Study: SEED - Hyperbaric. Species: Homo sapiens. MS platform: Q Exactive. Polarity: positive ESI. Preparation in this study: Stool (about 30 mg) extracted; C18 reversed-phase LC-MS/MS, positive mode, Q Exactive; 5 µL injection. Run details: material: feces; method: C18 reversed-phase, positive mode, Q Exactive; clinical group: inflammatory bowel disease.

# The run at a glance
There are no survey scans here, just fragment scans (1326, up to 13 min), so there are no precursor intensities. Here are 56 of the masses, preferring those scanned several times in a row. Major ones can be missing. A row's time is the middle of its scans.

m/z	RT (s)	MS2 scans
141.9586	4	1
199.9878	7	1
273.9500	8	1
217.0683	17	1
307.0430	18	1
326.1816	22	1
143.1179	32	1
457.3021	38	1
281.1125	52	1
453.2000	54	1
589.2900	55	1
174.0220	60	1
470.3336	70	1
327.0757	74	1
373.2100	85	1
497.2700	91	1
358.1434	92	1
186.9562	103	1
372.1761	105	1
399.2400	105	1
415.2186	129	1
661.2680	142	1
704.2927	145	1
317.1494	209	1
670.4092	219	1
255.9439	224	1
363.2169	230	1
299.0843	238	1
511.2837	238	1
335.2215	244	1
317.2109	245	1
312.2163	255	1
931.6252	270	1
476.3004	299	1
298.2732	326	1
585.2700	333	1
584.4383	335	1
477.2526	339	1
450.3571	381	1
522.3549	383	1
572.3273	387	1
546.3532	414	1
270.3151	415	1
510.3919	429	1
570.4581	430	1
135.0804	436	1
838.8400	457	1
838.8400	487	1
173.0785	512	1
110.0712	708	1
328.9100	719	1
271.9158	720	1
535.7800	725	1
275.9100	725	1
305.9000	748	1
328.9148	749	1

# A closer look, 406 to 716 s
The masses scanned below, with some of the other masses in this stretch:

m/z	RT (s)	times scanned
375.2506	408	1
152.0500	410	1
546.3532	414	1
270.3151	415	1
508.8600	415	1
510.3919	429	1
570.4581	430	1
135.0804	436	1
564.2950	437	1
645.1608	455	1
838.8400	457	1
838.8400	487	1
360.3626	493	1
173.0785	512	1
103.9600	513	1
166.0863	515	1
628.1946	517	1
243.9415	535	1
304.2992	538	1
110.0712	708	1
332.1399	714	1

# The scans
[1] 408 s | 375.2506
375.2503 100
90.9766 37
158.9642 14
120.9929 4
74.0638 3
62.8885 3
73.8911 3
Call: The ion is C21H36NaO4+. Another ion of the same compound would help confirm this.

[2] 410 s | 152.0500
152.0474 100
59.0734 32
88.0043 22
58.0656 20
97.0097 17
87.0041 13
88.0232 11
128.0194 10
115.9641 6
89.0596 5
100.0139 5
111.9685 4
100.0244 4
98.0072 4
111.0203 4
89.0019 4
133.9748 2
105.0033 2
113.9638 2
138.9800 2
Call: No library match. No formula scored well. By mass alone: 89.0596 C4H9O2+, 58.0656 C3H8N+. Often a marker: 89.0596 (polyethylene glycol unit); isomers are possible.

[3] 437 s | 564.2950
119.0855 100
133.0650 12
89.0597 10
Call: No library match. Ranked ion formulas (unconfirmed): C28H47NNaO7S+ 0.11. By mass alone: 119.0855 C9H11+, 89.0597 C4H9O2+.

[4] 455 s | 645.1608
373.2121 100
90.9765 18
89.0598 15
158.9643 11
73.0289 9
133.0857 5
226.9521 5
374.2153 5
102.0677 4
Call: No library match. No formula scored well. By mass alone: 133.0857 C6H13O3+, 89.0598 C4H9O2+, 73.0289 C3H5O2+. Often a marker: 89.0598 (polyethylene glycol unit); isomers are possible.

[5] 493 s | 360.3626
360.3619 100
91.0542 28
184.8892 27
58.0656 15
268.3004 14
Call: [M]+ of C25H46N; probably Cetalkonium, CCCCCCCCCCCCCCCC[N+](C)(C)Cc1ccccc1 or a near isomer. Class: Benzene and substituted derivatives.
Peak formulas, by exact mass: m/z 58.0656 C3H8N+ | m/z 91.0542 C7H7+ | m/z 268.3004 C18H38N+ (C7H8 lost) | m/z 360.3619 C25H46N+ precursor

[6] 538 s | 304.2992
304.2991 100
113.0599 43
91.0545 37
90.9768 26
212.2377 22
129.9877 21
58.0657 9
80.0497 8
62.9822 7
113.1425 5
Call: Benzododecinium, CCCCCCCCCCCC[N+](C)(C)Cc1ccccc1 or a close isomer (C21H38N, [M]+).

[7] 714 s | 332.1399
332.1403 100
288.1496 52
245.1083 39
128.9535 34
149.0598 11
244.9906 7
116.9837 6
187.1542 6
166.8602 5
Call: C17H19FN3O3+; most likely C17H18FN3O3 as [M+H]+. No structure assigned.

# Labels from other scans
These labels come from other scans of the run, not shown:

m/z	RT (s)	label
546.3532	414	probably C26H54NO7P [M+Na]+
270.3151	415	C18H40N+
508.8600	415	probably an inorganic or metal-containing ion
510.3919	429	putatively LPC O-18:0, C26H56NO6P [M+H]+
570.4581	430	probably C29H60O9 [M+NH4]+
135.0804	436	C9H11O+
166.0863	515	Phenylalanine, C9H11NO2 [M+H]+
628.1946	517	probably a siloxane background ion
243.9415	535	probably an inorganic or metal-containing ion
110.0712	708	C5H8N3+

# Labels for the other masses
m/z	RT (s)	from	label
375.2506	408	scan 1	probably C21H36NaO4+
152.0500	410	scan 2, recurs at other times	unknown (perhaps background, or a peak's tail)
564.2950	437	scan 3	unknown
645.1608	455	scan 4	unknown
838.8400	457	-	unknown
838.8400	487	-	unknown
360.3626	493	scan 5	likely Cetalkonium or an isomer, C25H46N [M]+, usually a lab contaminant
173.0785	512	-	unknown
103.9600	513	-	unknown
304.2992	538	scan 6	likely Benzododecinium or an isomer, C21H38N [M]+, usually a lab contaminant
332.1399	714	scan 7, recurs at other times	probably C17H18FN3O3 [M+H]+ (perhaps background, or a peak's tail)